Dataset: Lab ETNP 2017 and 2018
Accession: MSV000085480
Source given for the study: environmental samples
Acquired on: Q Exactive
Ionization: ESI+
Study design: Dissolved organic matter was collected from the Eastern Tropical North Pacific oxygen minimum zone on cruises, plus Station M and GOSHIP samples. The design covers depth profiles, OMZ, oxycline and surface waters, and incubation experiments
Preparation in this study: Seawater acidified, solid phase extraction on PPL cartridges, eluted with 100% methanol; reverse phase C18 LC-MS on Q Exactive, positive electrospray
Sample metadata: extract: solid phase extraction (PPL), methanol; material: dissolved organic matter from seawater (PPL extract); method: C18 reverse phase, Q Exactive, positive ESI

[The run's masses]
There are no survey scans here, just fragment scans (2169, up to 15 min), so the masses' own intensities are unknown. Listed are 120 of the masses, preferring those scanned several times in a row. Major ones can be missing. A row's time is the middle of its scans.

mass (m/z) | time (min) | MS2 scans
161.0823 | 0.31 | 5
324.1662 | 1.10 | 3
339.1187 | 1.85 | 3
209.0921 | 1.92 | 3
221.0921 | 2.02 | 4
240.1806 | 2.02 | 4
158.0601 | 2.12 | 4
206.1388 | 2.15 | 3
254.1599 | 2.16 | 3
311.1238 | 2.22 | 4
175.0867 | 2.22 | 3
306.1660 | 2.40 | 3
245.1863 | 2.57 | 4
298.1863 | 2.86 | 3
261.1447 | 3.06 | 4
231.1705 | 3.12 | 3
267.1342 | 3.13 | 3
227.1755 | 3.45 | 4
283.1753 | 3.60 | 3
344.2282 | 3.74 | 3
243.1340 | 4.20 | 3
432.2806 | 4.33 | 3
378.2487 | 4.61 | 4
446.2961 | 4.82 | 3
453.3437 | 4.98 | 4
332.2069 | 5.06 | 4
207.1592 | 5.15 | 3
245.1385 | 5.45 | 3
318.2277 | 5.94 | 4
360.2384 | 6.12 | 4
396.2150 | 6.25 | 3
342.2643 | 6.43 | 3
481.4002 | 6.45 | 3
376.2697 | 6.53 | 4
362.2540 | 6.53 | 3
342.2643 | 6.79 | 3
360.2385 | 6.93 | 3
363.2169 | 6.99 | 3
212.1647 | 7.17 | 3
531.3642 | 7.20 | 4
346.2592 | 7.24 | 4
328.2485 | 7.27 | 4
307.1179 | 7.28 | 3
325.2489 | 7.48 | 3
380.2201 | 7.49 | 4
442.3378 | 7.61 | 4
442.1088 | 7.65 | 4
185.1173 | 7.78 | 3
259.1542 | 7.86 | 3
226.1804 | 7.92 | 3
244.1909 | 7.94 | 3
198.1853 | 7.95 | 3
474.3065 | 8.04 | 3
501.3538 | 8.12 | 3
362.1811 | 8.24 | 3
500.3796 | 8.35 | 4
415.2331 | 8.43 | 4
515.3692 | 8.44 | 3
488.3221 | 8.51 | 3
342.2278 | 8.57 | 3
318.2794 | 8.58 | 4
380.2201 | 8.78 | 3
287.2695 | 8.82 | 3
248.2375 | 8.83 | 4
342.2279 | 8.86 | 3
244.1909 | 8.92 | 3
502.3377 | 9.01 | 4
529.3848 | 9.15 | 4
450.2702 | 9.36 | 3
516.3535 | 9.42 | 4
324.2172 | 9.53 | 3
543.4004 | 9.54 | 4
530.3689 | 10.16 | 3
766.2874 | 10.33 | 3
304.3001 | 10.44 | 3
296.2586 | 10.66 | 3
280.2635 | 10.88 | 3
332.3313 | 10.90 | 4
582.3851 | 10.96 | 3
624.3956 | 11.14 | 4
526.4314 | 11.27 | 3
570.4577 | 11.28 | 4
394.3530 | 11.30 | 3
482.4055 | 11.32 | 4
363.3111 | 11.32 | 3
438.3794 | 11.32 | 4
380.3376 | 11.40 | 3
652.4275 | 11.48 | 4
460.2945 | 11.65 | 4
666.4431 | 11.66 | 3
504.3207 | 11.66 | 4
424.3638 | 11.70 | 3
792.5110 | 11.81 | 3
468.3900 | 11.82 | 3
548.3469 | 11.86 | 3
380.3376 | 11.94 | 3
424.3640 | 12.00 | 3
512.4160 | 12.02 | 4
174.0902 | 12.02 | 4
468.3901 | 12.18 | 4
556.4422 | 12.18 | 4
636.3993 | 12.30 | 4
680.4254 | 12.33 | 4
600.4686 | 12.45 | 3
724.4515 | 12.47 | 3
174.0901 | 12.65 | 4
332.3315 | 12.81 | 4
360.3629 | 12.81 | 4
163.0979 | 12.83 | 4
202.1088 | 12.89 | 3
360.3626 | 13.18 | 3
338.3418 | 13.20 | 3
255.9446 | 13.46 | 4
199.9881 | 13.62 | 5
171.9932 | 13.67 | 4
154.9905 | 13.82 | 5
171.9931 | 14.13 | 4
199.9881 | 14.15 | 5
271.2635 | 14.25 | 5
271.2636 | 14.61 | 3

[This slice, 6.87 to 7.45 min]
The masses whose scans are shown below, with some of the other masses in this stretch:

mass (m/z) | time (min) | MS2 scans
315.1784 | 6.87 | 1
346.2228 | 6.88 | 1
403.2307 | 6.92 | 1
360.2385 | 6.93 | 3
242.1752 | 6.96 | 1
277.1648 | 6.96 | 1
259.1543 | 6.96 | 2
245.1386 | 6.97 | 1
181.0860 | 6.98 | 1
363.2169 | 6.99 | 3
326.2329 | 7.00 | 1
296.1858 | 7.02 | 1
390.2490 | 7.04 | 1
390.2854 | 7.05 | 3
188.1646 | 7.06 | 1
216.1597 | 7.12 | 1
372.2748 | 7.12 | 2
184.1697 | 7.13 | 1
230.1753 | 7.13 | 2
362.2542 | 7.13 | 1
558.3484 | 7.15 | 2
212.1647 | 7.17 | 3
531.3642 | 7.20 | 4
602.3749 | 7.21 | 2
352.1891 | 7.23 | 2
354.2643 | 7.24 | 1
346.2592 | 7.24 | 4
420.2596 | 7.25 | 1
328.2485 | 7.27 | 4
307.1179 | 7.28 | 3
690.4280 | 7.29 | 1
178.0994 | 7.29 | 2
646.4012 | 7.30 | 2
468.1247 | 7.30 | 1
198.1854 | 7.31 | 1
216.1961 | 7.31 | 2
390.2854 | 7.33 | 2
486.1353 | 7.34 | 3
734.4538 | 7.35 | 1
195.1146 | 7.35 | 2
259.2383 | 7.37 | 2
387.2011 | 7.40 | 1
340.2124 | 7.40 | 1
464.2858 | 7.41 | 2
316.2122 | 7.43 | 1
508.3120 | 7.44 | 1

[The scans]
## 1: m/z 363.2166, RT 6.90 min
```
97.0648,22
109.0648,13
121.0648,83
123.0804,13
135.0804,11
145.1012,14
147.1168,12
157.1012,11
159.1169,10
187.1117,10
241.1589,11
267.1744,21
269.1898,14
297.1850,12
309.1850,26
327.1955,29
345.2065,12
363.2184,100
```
Hydrocortisone, C21H30O5, [M+H]+, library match (level 2). SMILES CC12CCC(=O)C=C1CCC1C2C(O)CC2(C)C1CCC2(O)C(=O)CO. Belongs to Lipids and lipid-like molecules / Steroids and steroid derivatives.
Peak assignments: 97.0648 = C6H9O+; 109.0648 = C7H9O+; 121.0648 = C8H9O+; 123.0804 = C8H11O+; 135.0804 = C9H11O+; 145.1012 = C11H13+; 147.1168 = C11H15+; 157.1012 = C12H13+; 159.1169 = C12H15+; 187.1117 = C13H15O+ (C8H16O4 lost); 241.1589 = C17H21O+ (C4H10O4 lost); 267.1744 = C19H23O+; 269.1898 = C19H25O+ (C2H6O4 lost); 297.1850 = C20H25O2+; 309.1850 = C21H25O2+ (3 H2O lost); 327.1955 = C21H27O3+ (2 H2O lost); 345.2065 = C21H29O4+ (H2O lost); 363.2184 = precursor

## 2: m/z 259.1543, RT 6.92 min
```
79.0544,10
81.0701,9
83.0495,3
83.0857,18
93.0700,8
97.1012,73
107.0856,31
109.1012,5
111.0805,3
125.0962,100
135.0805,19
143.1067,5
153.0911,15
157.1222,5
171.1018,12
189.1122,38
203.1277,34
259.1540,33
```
Ion formula C13H23O5+; adduct and structure open. (p = 1.00).
Peak assignments: 79.0544 = C6H7+ (C7H16O5 lost); 81.0701 = C6H9+ (C7H14O5 lost); 83.0857 = C6H11+ (C7H12O5 lost); 93.0700 = C7H9+ (C6H14O5 lost); 97.1012 = C7H13+ (C6H10O5 lost); 107.0856 = C8H11+ (C5H12O5 lost); 109.1012 = C8H13+ (C5H10O5 lost); 125.0962 = C8H13O+ (C5H10O4 lost); 135.0805 = C9H11O+; 143.1067 = C8H15O2+ (C5H8O3 lost); 153.0911 = C9H13O2+ (C4H10O3 lost); 157.1222 = C9H17O2+ (C4H6O3 lost); 171.1018 = C9H15O3+ (C4H8O2 lost); 189.1122 = C9H17O4+ (C4H6O lost); 203.1277 = C10H19O4+ (C3H4O lost); 259.1540 = precursor

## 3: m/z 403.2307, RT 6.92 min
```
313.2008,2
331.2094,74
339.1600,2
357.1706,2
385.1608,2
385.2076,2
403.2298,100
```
C18H36NaO8+; most likely C18H36O8 as [M+Na]+. No structure assigned. (p = 0.95). Likely class: Carboxylic acids and derivatives.
Ranked candidates for C18H36O8 [M+Na]+: 27% CCC(C)COCCOCCOCCOCCOCCOCCC(=O)O; 22% CCCCCOCCOCCOCCOCCOCCOCCC(=O)O; 5% CC(O)COC(C)COC(C)COC(C)COC(C)COCCC(=O)O; 46% not listed
Peak assignments: 331.2094 = C15H32NaO6+ (C3H4O2 lost); 403.2298 = precursor

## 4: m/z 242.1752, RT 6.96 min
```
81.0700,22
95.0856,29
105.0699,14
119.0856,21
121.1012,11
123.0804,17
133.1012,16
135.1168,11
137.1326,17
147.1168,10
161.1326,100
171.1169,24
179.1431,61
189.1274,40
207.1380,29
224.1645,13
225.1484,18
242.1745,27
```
Ion formula C13H24NO3+; adduct and structure open. (p = 0.99).
Peak assignments: 81.0700 = C6H9+ (C7H15NO3 lost); 95.0856 = C7H11+ (C6H13NO3 lost); 105.0699 = C8H9+; 119.0856 = C9H11+; 121.1012 = C9H13+ (C4H11NO3 lost); 123.0804 = C8H11O+ (C5H13NO2 lost); 133.1012 = C10H13+; 135.1168 = C10H15+ (C3H9NO3 lost); 137.1326 = C10H17+ (C3H7NO3 lost); 147.1168 = C11H15+; 161.1326 = C12H17+; 171.1169 = C13H15+; 179.1431 = C12H19O+ (CH5NO2 lost); 189.1274 = C13H17O+ (2 H2O + NH3 lost); 207.1380 = C13H19O2+ (H2O + NH3 lost); 224.1645 = C13H22NO2+ (H2O lost); 225.1484 = C13H21O3+ (NH3 lost); 242.1745 = precursor

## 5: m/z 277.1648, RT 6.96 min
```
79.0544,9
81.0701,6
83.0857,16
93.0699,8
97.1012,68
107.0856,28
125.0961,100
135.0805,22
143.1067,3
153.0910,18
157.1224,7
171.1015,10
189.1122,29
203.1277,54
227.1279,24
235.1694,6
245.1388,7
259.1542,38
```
C13H25O6+; most likely C13H24O6 as [M+H]+. No structure assigned. (p = 1.00).
Ranked candidates for C13H24O6 [M+H]+: 7% 9-O-(2,3-dihydroxypropyl) 1-O-methyl nonanedioate, COC(=O)CCCCCCCC(=O)OCC(O)CO (in silico); 93% not listed
Peak assignments: 79.0544 = C6H7+; 81.0701 = C6H9+ (C7H16O6 lost); 83.0857 = C6H11+ (C7H14O6 lost); 93.0699 = C7H9+; 97.1012 = C7H13+ (C6H12O6 lost); 107.0856 = C8H11+; 125.0961 = C8H13O+ (C5H12O5 lost); 135.0805 = C9H11O+; 157.1224 = C9H17O2+ (C4H8O4 lost); 171.1015 = C9H15O3+ (C4H10O3 lost); 189.1122 = C9H17O4+ (C4H8O2 lost); 203.1277 = C10H19O4+ (C3H6O2 lost); 227.1279 = C12H19O4+; 245.1388 = C12H21O5+ (CH4O lost); 259.1542 = C13H23O5+ (H2O lost)

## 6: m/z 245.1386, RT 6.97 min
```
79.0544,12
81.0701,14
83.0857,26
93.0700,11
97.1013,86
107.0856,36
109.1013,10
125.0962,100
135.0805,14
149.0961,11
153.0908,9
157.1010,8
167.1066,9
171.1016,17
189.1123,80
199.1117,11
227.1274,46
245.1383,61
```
Ion formula C12H21O5+; adduct and structure open. (p = 0.98).
Peak assignments: 79.0544 = C6H7+ (C6H14O5 lost); 81.0701 = C6H9+ (C6H12O5 lost); 83.0857 = C6H11+ (C6H10O5 lost); 93.0700 = C7H9+ (C5H12O5 lost); 97.1013 = C7H13+ (C5H8O5 lost); 107.0856 = C8H11+ (C4H10O5 lost); 109.1013 = C8H13+ (C4H8O5 lost); 125.0962 = C8H13O+ (C4H8O4 lost); 135.0805 = C9H11O+; 149.0961 = C10H13O+; 153.0908 = C9H13O2+ (C3H8O3 lost); 167.1066 = C10H15O2+ (C2H6O3 lost); 171.1016 = C9H15O3+ (C3H6O2 lost); 189.1123 = C9H17O4+ (C3H4O lost); 227.1274 = C12H19O4+ (H2O lost); 245.1383 = precursor

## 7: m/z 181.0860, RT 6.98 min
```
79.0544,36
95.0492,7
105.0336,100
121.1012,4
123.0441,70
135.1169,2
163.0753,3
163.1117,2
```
C10H13O3+; most likely C10H12O3 as [M+H]+. No structure assigned. (p = 1.00).
Ranked candidates for C10H12O3 [M+H]+: 28% 2-hydroxypropyl benzoate, CC(O)COC(=O)c1ccccc1; 16% 1-hydroxypropan-2-yl benzoate, CC(CO)OC(=O)c1ccccc1; 5% 3-hydroxypropyl benzoate, O=C(OCCCO)c1ccccc1; 51% not listed
Peak assignments: 79.0544 = C6H7+ (C4H6O3 lost); 95.0492 = C6H7O+ (C4H6O2 lost); 105.0336 = C7H5O+ (C3H8O2 lost); 123.0441 = C7H7O2+ (C3H6O lost)

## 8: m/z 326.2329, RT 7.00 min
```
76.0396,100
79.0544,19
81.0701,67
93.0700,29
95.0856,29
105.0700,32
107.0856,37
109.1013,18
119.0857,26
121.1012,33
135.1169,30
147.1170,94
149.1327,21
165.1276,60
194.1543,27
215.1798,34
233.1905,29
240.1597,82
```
A weak lead: FA 16:2;O amide of glycine, C18H31NO4, [M+H]+. (p = 0.67).
Peak assignments: 76.0396 = C2H6NO2+; 79.0544 = C6H7+; 81.0701 = C6H9+; 93.0700 = C7H9+; 95.0856 = C7H11+; 105.0700 = C8H9+; 107.0856 = C8H11+; 109.1013 = C8H13+; 119.0857 = C9H11+; 121.1012 = C9H13+; 135.1169 = C10H15+ (C8H17NO4 lost); 147.1170 = C11H15+ (C7H17NO4 lost); 149.1327 = C11H17+ (C7H15NO4 lost); 165.1276 = C11H17O+ (C7H15NO3 lost); 194.1543 = C12H20NO+ (C6H12O3 lost); 215.1798 = C16H23+; 233.1905 = C16H25O+ (C2H7NO3 lost); 240.1597 = C13H22NO3+ (C5H10O lost)

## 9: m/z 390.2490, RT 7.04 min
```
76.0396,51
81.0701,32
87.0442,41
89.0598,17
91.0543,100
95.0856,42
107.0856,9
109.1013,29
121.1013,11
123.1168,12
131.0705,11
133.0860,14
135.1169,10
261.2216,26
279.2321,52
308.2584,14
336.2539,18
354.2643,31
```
Best ion formula, uncertain: C19H36NO7+. (p = 0.58).
Peak assignments: 76.0396 = C2H6NO2+; 81.0701 = C6H9+; 87.0442 = C4H7O2+; 89.0598 = C4H9O2+; 91.0543 = C7H7+; 95.0856 = C7H11+; 107.0856 = C8H11+; 109.1013 = C8H13+; 121.1013 = C9H13+; 123.1168 = C9H15+; 131.0705 = C6H11O3+; 133.0860 = C6H13O3+; 135.1169 = C10H15+; 261.2216 = C18H29O+; 279.2321 = C18H31O2+ (CH5NO5 lost)

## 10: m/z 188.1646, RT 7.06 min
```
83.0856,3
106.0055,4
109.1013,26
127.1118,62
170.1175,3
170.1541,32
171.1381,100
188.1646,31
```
Ion formula C10H22NO2+; adduct and structure open. (p = 1.00).
Peak assignments: 109.1013 = C8H13+; 127.1118 = C8H15O+ (C2H7NO lost); 170.1541 = C10H20NO+ (H2O lost); 171.1381 = C10H19O2+ (NH3 lost); 188.1646 = precursor

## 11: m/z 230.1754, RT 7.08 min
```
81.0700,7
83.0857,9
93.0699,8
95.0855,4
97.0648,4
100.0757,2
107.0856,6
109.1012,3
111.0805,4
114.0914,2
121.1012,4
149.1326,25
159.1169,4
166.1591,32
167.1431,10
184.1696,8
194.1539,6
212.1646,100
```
C12H24NO3+; most likely C12H23NO3 as [M+H]+. No structure assigned. (p = 0.98). Likely class: Fatty Acyls.
Ranked candidates for C12H23NO3 [M+H]+: 21% 12-amino-12-oxododecanoic acid, NC(=O)CCCCCCCCCCC(=O)O (in silico); 79% not listed
Peak assignments: 81.0700 = C6H9+ (C6H15NO3 lost); 83.0857 = C6H11+ (C6H13NO3 lost); 93.0699 = C7H9+; 107.0856 = C8H11+; 121.1012 = C9H13+; 149.1326 = C11H17+; 159.1169 = C12H15+; 166.1591 = C11H20N+ (CH2O2 + H2O lost); 167.1431 = C11H19O+ (CH5NO2 lost); 184.1696 = C11H22NO+ (CH2O2 lost); 194.1539 = C12H20NO+ (2 H2O lost); 212.1646 = C12H22NO2+ (H2O lost)

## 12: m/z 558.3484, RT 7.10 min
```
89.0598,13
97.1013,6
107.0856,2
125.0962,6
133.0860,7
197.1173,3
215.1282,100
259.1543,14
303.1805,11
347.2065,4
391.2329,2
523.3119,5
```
C25H52NO12+; most likely C25H48O12 as [M+NH4]+. No structure assigned. (p = 1.00).
Ranked candidates for C25H48O12 [M+NH4]+: 13% O=C(O)CCCCCCCC(=O)OCCOCCOCCOCCOCCOCCOCCOCCO (in silico); 9% O=C(CCCCCCCC(=O)OCCOCCOCCOCCO)OCCOCCOCCOCCO (in silico); 78% not listed
Peak assignments: 89.0598 = C4H9O2+; 97.1013 = C7H13+; 125.0962 = C8H13O+; 133.0860 = C6H13O3+; 215.1282 = C11H19O4+; 259.1543 = C13H23O5+; 303.1805 = C15H27O6+; 523.3119 = C25H47O11+ (H2O + NH3 lost)

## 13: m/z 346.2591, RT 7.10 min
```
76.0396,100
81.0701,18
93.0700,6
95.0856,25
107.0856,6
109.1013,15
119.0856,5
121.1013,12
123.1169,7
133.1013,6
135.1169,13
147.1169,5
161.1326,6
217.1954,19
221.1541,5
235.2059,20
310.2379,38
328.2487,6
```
C18H36NO5+; most likely C18H35NO5 as [M+H]+. No structure assigned. (p = 0.98). Likely class: Carboxylic acids and derivatives.
Peak assignments: 76.0396 = C2H6NO2+; 81.0701 = C6H9+; 93.0700 = C7H9+; 95.0856 = C7H11+; 107.0856 = C8H11+; 109.1013 = C8H13+; 119.0856 = C9H11+; 121.1013 = C9H13+; 123.1169 = C9H15+; 133.1013 = C10H13+; 135.1169 = C10H15+; 147.1169 = C11H15+; 161.1326 = C12H17+; 217.1954 = C16H25+; 235.2059 = C16H27O+; 310.2379 = C18H32NO3+ (2 H2O lost); 328.2487 = C18H34NO4+ (H2O lost)

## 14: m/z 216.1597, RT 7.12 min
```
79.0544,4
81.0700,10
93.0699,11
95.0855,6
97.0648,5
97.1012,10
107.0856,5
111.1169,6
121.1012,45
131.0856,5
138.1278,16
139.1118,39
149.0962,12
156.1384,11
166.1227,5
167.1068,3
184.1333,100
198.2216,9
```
C11H22NO3+; most likely C11H21NO3 as [M+H]+. No structure assigned. (p = 1.00).
Peak assignments: 79.0544 = C6H7+; 81.0700 = C6H9+ (C5H13NO3 lost); 93.0699 = C7H9+; 95.0855 = C7H11+ (C4H11NO3 lost); 97.0648 = C6H9O+ (C5H13NO2 lost); 97.1012 = C7H13+ (C4H9NO3 lost); 107.0856 = C8H11+; 111.1169 = C8H15+ (C3H7NO3 lost); 121.1012 = C9H13+; 131.0856 = C10H11+; 138.1278 = C9H16N+ (C2H6O3 lost); 139.1118 = C9H15O+ (C2H7NO2 lost); 149.0962 = C10H13O+; 156.1384 = C9H18NO+ (C2H4O2 lost); 166.1227 = C10H16NO+; 184.1333 = C10H18NO2+ (CH4O lost)

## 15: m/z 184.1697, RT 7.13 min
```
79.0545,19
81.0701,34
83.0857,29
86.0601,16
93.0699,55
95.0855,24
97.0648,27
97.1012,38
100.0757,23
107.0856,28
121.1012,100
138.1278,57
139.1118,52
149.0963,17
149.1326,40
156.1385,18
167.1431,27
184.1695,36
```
Ion formula C11H22NO+; adduct and structure open. (p = 0.99).
Peak assignments: 79.0545 = C6H7+; 81.0701 = C6H9+ (C5H13NO lost); 83.0857 = C6H11+ (C5H11NO lost); 86.0601 = C4H8NO+ (C7H14 lost); 93.0699 = C7H9+; 95.0855 = C7H11+ (C4H11NO lost); 97.0648 = C6H9O+ (C5H13N lost); 97.1012 = C7H13+ (C4H9NO lost); 100.0757 = C5H10NO+ (C6H12 lost); 107.0856 = C8H11+; 121.1012 = C9H13+; 138.1278 = C9H16N+ (C2H6O lost); 139.1118 = C9H15O+ (C2H7N lost); 149.1326 = C11H17+ (H2O + NH3 lost); 156.1385 = C9H18NO+ (C2H4 lost); 167.1431 = C11H19O+ (NH3 lost); 184.1695 = precursor

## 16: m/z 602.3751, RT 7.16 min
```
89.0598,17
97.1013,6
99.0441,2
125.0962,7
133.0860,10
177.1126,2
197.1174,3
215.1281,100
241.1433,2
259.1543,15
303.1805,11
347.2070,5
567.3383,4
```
C27H56NO13+; most likely C27H52O13 as [M+NH4]+. No structure assigned. (p = 0.98).
Ranked candidates for C27H52O13 [M+NH4]+: 15% O=C(O)CCCCCCCC(=O)OCCOCCOCCOCCOCCOCCOCCOCCOCCO (in silico); 7% O=C(CCCCCCCC(=O)OCCOCCOCCOCCOCCO)OCCOCCOCCOCCO (in silico); 78% not listed
Peak assignments: 89.0598 = C4H9O2+; 97.1013 = C7H13+; 125.0962 = C8H13O+; 133.0860 = C6H13O3+; 215.1281 = C11H19O4+; 259.1543 = C13H23O5+; 303.1805 = C15H27O6+

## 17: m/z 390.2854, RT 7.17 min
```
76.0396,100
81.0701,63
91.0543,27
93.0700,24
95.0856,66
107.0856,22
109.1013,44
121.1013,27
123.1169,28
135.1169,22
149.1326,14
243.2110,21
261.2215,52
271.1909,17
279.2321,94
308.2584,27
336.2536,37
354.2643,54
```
C20H40NO6+; most likely C20H39NO6 as [M+H]+. No structure assigned. (p = 0.98). Likely class: Carboxylic acids and derivatives.
Ranked candidates for C20H39NO6 [M+H]+: 12% O=C(O)CNC(=O)CCCCCCCC(O)C(O)CCCCCCCCO (in silico); 88% not listed
Peak assignments: 76.0396 = C2H6NO2+; 81.0701 = C6H9+; 91.0543 = C7H7+; 93.0700 = C7H9+; 95.0856 = C7H11+; 107.0856 = C8H11+; 109.1013 = C8H13+; 121.1013 = C9H13+; 123.1169 = C9H15+; 135.1169 = C10H15+; 149.1326 = C11H17+; 243.2110 = C18H27+; 261.2215 = C18H29O+; 271.1909 = C15H27O4+ (C5H13NO2 lost); 279.2321 = C18H31O2+; 308.2584 = C19H34NO2+; 336.2536 = C20H34NO3+ (3 H2O lost); 354.2643 = C20H36NO4+ (2 H2O lost)

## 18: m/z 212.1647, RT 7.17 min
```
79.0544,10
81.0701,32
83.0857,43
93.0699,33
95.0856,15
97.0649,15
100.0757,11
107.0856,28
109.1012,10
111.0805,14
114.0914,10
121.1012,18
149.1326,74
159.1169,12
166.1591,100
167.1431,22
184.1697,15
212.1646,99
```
Comes out with scan 11, and together they fit one molecule, C12H23NO3, as [M+H]+ there and [M+H-H2O]+ here. The ion is then C12H22NO2+.
Peak assignments: 79.0544 = C6H7+ (C6H15NO2 lost); 81.0701 = C6H9+ (C6H13NO2 lost); 83.0857 = C6H11+ (C6H11NO2 lost); 93.0699 = C7H9+ (C5H13NO2 lost); 95.0856 = C7H11+ (C5H11NO2 lost); 97.0649 = C6H9O+ (C6H13NO lost); 100.0757 = C5H10NO+ (C7H12O lost); 107.0856 = C8H11+ (C4H11NO2 lost); 109.1012 = C8H13+ (C4H9NO2 lost); 111.0805 = C7H11O+ (C5H11NO lost); 114.0914 = C6H12NO+ (C6H10O lost); 121.1012 = C9H13+ (C3H9NO2 lost); 149.1326 = C11H17+ (CH5NO2 lost); 159.1169 = C12H15+ (2 H2O + NH3 lost); 166.1591 = C11H20N+ (CH2O2 lost); 167.1431 = C11H19O+ (CH3NO lost); 184.1697 = C11H22NO+ (CO lost); 212.1646 = precursor

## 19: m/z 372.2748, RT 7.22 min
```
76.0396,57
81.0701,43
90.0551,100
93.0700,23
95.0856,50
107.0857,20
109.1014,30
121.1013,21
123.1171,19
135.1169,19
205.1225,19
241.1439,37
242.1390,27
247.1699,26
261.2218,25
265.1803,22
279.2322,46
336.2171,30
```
A weak lead: FA 18:1;O2 amide of glycine, C20H37NO5, [M+H]+. (p = 0.54).
Peak assignments: 76.0396 = C2H6NO2+; 81.0701 = C6H9+; 90.0551 = C3H8NO2+; 93.0700 = C7H9+; 95.0856 = C7H11+; 107.0857 = C8H11+; 109.1014 = C8H13+; 121.1013 = C9H13+; 123.1171 = C9H15+; 135.1169 = C10H15+; 241.1439 = C13H21O4+ (C7H17NO lost); 242.1390 = C12H20NO4+ (C8H18O lost); 261.2218 = C18H29O+; 279.2322 = C18H31O2+ (C2H7NO3 lost)

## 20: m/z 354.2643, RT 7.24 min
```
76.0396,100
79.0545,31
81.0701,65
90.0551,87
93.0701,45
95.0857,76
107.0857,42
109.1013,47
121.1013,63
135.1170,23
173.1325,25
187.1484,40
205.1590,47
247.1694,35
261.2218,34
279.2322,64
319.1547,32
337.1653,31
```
Ion formula C20H36NO4+; adduct and structure open. Another ion of the same compound would help confirm this. (p = 0.95).
Peak assignments: 76.0396 = C2H6NO2+; 79.0545 = C6H7+; 81.0701 = C6H9+; 90.0551 = C3H8NO2+; 93.0701 = C7H9+; 95.0857 = C7H11+; 107.0857 = C8H11+; 109.1013 = C8H13+; 121.1013 = C9H13+; 135.1170 = C10H15+; 173.1325 = C13H17+; 187.1484 = C14H19+; 205.1590 = C14H21O+ (C6H15NO3 lost); 261.2218 = C18H29O+ (C2H7NO3 lost); 279.2322 = C18H31O2+ (C2H5NO2 lost)

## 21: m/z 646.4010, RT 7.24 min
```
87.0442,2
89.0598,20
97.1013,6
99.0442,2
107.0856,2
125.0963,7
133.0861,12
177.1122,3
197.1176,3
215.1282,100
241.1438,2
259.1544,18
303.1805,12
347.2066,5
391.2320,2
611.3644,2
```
C29H60NO14+; most likely C29H56O14 as [M+NH4]+. No structure assigned. (p = 0.99).
Ranked candidates for C29H56O14 [M+NH4]+: 16% O=C(O)CCCCCCCC(=O)OCCOCCOCCOCCOCCOCCOCCOCCOCCOCCO (in silico); 84% not listed
Peak assignments: 89.0598 = C4H9O2+; 97.1013 = C7H13+; 125.0963 = C8H13O+; 133.0861 = C6H13O3+; 215.1282 = C11H19O4+; 259.1544 = C13H23O5+; 303.1805 = C15H27O6+; 347.2066 = C17H31O7+

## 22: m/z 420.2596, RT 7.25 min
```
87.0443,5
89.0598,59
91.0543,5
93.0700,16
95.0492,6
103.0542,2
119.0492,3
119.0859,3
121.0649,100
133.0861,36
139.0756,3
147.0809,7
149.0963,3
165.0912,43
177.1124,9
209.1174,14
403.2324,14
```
[M+NH4]+ of C20H34O8; a weak lead is OCCOCCOCCOCCOCCOCCOCCOc1ccccc1 or something close to it. (p = 0.53).
Ranked candidates for C20H34O8 [M+NH4]+: 46% OCCOCCOCCOCCOCCOCCOCCOc1ccccc1; 54% not listed
Peak assignments: 87.0443 = C4H7O2+; 89.0598 = C4H9O2+; 91.0543 = C7H7+; 93.0700 = C7H9+; 95.0492 = C6H7O+; 121.0649 = C8H9O+; 133.0861 = C6H13O3+; 147.0809 = C10H11O+; 165.0912 = C10H13O2+; 177.1124 = C8H17O4+; 209.1174 = C12H17O3+; 403.2324 = C20H35O8+ (NH3 lost)

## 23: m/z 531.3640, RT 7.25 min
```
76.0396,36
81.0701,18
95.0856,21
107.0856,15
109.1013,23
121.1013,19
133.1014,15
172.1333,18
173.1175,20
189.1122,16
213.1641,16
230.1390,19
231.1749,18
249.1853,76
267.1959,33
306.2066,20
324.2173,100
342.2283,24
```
C27H51N2O8+; most likely C27H47NO8 as [M+NH4]+. No structure assigned. (p = 0.89).
Peak assignments: 76.0396 = C2H6NO2+; 81.0701 = C6H9+; 95.0856 = C7H11+; 107.0856 = C8H11+; 109.1013 = C8H13+; 121.1013 = C9H13+; 133.1014 = C10H13+; 172.1333 = C9H18NO2+; 173.1175 = C9H17O3+; 189.1122 = C9H17O4+; 213.1641 = C16H21+; 230.1390 = C11H20NO4+; 231.1749 = C16H23O+; 249.1853 = C16H25O2+; 267.1959 = C16H27O3+; 324.2173 = C18H30NO4+; 342.2283 = C18H32NO5+ (C9H19NO3 lost)

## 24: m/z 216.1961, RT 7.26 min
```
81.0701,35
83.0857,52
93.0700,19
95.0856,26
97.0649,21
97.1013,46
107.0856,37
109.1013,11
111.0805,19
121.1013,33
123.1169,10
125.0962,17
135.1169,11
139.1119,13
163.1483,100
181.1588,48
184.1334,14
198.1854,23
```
Ion formula C12H26NO2+; adduct and structure open. (p = 1.00).
Peak assignments: 81.0701 = C6H9+; 83.0857 = C6H11+ (C6H15NO2 lost); 93.0700 = C7H9+; 95.0856 = C7H11+; 97.0649 = C6H9O+; 97.1013 = C7H13+ (C5H13NO2 lost); 107.0856 = C8H11+; 109.1013 = C8H13+; 111.0805 = C7H11O+; 121.1013 = C9H13+; 123.1169 = C9H15+; 135.1169 = C10H15+; 139.1119 = C9H15O+; 163.1483 = C12H19+ (2 H2O + NH3 lost); 181.1588 = C12H21O+ (H2O + NH3 lost); 198.1854 = C12H24NO+ (H2O lost)

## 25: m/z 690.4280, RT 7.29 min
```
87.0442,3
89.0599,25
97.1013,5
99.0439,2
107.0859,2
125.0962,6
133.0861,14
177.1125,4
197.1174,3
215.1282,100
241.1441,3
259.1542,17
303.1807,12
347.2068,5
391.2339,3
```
C31H64NO15+; most likely C31H60O15 as [M+NH4]+. No structure assigned. (p = 0.98).
Ranked candidates for C31H60O15 [M+NH4]+: 20% O=C(O)CCCCCCCC(=O)OCCOCCOCCOCCOCCOCCOCCOCCOCCOCCOCCO (in silico); 80% not listed
Peak assignments: 89.0599 = C4H9O2+; 97.1013 = C7H13+; 125.0962 = C8H13O+; 133.0861 = C6H13O3+; 215.1282 = C11H19O4+; 259.1542 = C13H23O5+; 303.1807 = C15H27O6+; 347.2068 = C17H31O7+

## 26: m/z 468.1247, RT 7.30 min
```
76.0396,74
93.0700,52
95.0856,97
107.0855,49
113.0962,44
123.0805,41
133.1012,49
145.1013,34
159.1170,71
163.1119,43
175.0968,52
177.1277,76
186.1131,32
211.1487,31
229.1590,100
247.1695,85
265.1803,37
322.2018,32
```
Fragments with one fitting formula: 163.1119 C11H15O+, 159.1170 C12H15+, 145.1013 C11H13+, 133.1012 C10H13+, 123.0805 C8H11O+, 113.0962 C7H13O+, 107.0855 C8H11+, 95.0856 C7H11+, 93.0700 C7H9+, 76.0396 C2H6NO2+. Formula candidates: C22H27ClNO6S+, score 0.09. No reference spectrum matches.

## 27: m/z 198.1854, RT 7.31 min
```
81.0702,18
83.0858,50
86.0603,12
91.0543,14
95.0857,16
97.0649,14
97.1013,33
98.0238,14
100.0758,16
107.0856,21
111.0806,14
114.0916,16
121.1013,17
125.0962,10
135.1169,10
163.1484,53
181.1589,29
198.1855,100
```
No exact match. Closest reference: 3-hydroxylauric acid, CCCCCCCCCC(O)CC(=O)O ([M+H-H2O]+ 199.1693), shifted by -0.9840 (+HN -O). Ion formula C12H24NO+. Most simply O replaced by NH (such as acid to amide), position undetermined. Treat the relationship as a lead only.
Peak assignments: 81.0702 = C6H9+ (C6H15NO lost); 83.0858 = C6H11+ (C6H13NO lost); 86.0603 = C4H8NO+ (C8H16 lost); 95.0857 = C7H11+ (C5H13NO lost); 97.0649 = C6H9O+ (C6H15N lost); 97.1013 = C7H13+ (C5H11NO lost); 100.0758 = C5H10NO+ (C7H14 lost); 107.0856 = C8H11+; 111.0806 = C7H11O+ (C5H13N lost); 114.0916 = C6H12NO+ (C6H12 lost); 121.1013 = C9H13+; 125.0962 = C8H13O+ (C4H11N lost); 135.1169 = C10H15+; 163.1484 = C12H19+ (H2O + NH3 lost); 181.1589 = C12H21O+ (NH3 lost); 198.1855 = precursor

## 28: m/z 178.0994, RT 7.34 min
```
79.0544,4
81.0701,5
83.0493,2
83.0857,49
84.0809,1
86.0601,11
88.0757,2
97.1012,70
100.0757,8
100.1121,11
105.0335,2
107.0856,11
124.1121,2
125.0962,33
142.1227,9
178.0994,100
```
[M+H]+ of C8H16ClNO; best candidate, uncertain: 8-chlorooctanamide, NC(=O)CCCCCCCCl. (p = 0.64). Likely class: Fatty Acyls.
Ranked candidates for C8H16ClNO [M+H]+: 64% 8-chlorooctanamide, NC(=O)CCCCCCCCl; 36% not listed
Peak assignments: 79.0544 = C6H7+; 81.0701 = C6H9+; 83.0857 = C6H11+ (C2H6ClNO lost); 86.0601 = C4H8NO+ (C4H9Cl lost); 97.1012 = C7H13+ (CH4ClNO lost); 100.0757 = C5H10NO+ (C3H7Cl lost); 100.1121 = C6H14N+ (C2H3ClO lost); 142.1227 = C8H16NO+ (HCl lost); 178.0994 = precursor

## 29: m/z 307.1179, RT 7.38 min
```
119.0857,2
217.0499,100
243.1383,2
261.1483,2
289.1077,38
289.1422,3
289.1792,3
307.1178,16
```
C16H19O6+; most likely C16H18O6 as [M+H]+. No structure assigned. (p = 0.91).
Peak assignments: 217.0499 = C12H9O4+ (C4H10O2 lost); 289.1077 = C16H17O5+ (H2O lost); 307.1178 = precursor

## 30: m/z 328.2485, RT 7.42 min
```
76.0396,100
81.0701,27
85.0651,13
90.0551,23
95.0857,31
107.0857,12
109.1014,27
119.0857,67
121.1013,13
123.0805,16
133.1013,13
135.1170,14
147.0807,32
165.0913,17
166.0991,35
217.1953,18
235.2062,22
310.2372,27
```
This mass peaks at the same time as that of scan 13, and together they fit one molecule, C18H35NO5, as [M+H]+ there and [M+H-H2O]+ here. The ion is then C18H34NO4+.
Peak assignments: 76.0396 = C2H6NO2+; 81.0701 = C6H9+; 85.0651 = C5H9O+; 90.0551 = C3H8NO2+; 95.0857 = C7H11+; 107.0857 = C8H11+; 109.1014 = C8H13+; 119.0857 = C9H11+; 121.1013 = C9H13+; 123.0805 = C8H11O+; 133.1013 = C10H13+; 135.1170 = C10H15+ (C8H19NO4 lost); 147.0807 = C10H11O+; 165.0913 = C10H13O2+; 166.0991 = C10H14O2+•; 217.1953 = C16H25+; 235.2062 = C16H27O+ (C2H7NO3 lost); 310.2372 = C18H32NO3+ (H2O lost)

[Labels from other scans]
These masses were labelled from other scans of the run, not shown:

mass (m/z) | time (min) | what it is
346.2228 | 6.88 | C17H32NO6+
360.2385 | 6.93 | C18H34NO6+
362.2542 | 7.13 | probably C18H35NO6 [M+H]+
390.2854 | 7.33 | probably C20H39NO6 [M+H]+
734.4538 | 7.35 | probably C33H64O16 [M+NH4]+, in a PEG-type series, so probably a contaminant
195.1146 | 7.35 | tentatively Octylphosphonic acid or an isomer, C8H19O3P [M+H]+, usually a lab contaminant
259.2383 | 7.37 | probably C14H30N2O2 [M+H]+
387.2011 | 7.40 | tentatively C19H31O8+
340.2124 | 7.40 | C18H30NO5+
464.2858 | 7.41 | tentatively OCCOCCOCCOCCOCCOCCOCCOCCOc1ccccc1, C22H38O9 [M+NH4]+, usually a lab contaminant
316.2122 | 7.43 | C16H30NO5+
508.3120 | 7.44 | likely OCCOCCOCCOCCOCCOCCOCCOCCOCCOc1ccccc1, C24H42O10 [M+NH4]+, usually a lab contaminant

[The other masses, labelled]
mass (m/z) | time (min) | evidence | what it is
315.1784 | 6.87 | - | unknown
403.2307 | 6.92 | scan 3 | probably C18H36O8 [M+Na]+
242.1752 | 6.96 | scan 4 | C13H24NO3+
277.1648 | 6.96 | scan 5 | probably C13H24O6 [M+H]+
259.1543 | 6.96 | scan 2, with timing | probably [M+H-H2O]+ of the molecule that gives 277.1648 (C13H24O6)
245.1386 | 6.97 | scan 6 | C12H21O5+
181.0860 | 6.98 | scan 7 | probably C10H12O3 [M+H]+
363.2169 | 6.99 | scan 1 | putatively Hydrocortisone, C21H30O5 [M+H]+
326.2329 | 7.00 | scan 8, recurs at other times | tentatively FA 16:2;O amide of glycine, C18H31NO4 [M+H]+ (perhaps background, or a peak's tail)
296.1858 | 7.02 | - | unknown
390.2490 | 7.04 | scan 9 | tentatively C19H36NO7+
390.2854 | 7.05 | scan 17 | probably C20H39NO6 [M+H]+
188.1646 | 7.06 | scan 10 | C10H22NO2+
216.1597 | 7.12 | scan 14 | probably C11H21NO3 [M+H]+
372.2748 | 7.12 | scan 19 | tentatively FA 18:1;O2 amide of glycine, C20H37NO5 [M+H]+
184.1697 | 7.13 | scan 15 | C11H22NO+
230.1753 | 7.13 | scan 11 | probably C12H23NO3 [M+H]+
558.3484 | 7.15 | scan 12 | probably C25H48O12 [M+NH4]+, in a PEG-type series, so probably a contaminant
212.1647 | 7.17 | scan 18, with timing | probably [M+H-H2O]+ of the molecule that gives 230.1753 (C12H23NO3)
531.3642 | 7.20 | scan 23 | probably C27H47NO8 [M+NH4]+
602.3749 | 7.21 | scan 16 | probably C27H52O13 [M+NH4]+, in a PEG-type series, so probably a contaminant
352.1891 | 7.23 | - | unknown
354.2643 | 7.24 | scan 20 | probably C20H36NO4+
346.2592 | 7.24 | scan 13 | probably C18H35NO5 [M+H]+
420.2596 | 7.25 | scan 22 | tentatively OCCOCCOCCOCCOCCOCCOCCOc1ccccc1 or an isomer, C20H34O8 [M+NH4]+, usually a lab contaminant
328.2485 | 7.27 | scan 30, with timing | probably [M+H-H2O]+ of the molecule that gives 346.2592 (C18H35NO5)
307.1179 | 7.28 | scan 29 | probably C16H18O6 [M+H]+
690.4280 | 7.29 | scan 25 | probably C31H60O15 [M+NH4]+, in a PEG-type series, so probably a contaminant
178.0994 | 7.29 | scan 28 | tentatively 8-chlorooctanamide, C8H16ClNO [M+H]+
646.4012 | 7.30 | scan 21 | probably C29H56O14 [M+NH4]+, in a PEG-type series, so probably a contaminant
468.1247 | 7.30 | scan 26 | unknown
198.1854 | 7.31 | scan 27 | C12H24NO+
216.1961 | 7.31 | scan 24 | C12H26NO2+
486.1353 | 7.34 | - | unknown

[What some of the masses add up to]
- At 6.96 min, 2 masses probably come from one molecule, C13H24O6: 277.1648 [M+H]+ and 259.1543 [M+H-H2O]+.
- At 7.13 min, 2 masses probably come from one molecule, C12H23NO3: 230.1753 [M+H]+ and 212.1647 [M+H-H2O]+.
- At 7.24 min, 2 masses probably come from one molecule, C18H35NO5: 346.2592 [M+H]+ and 328.2485 [M+H-H2O]+.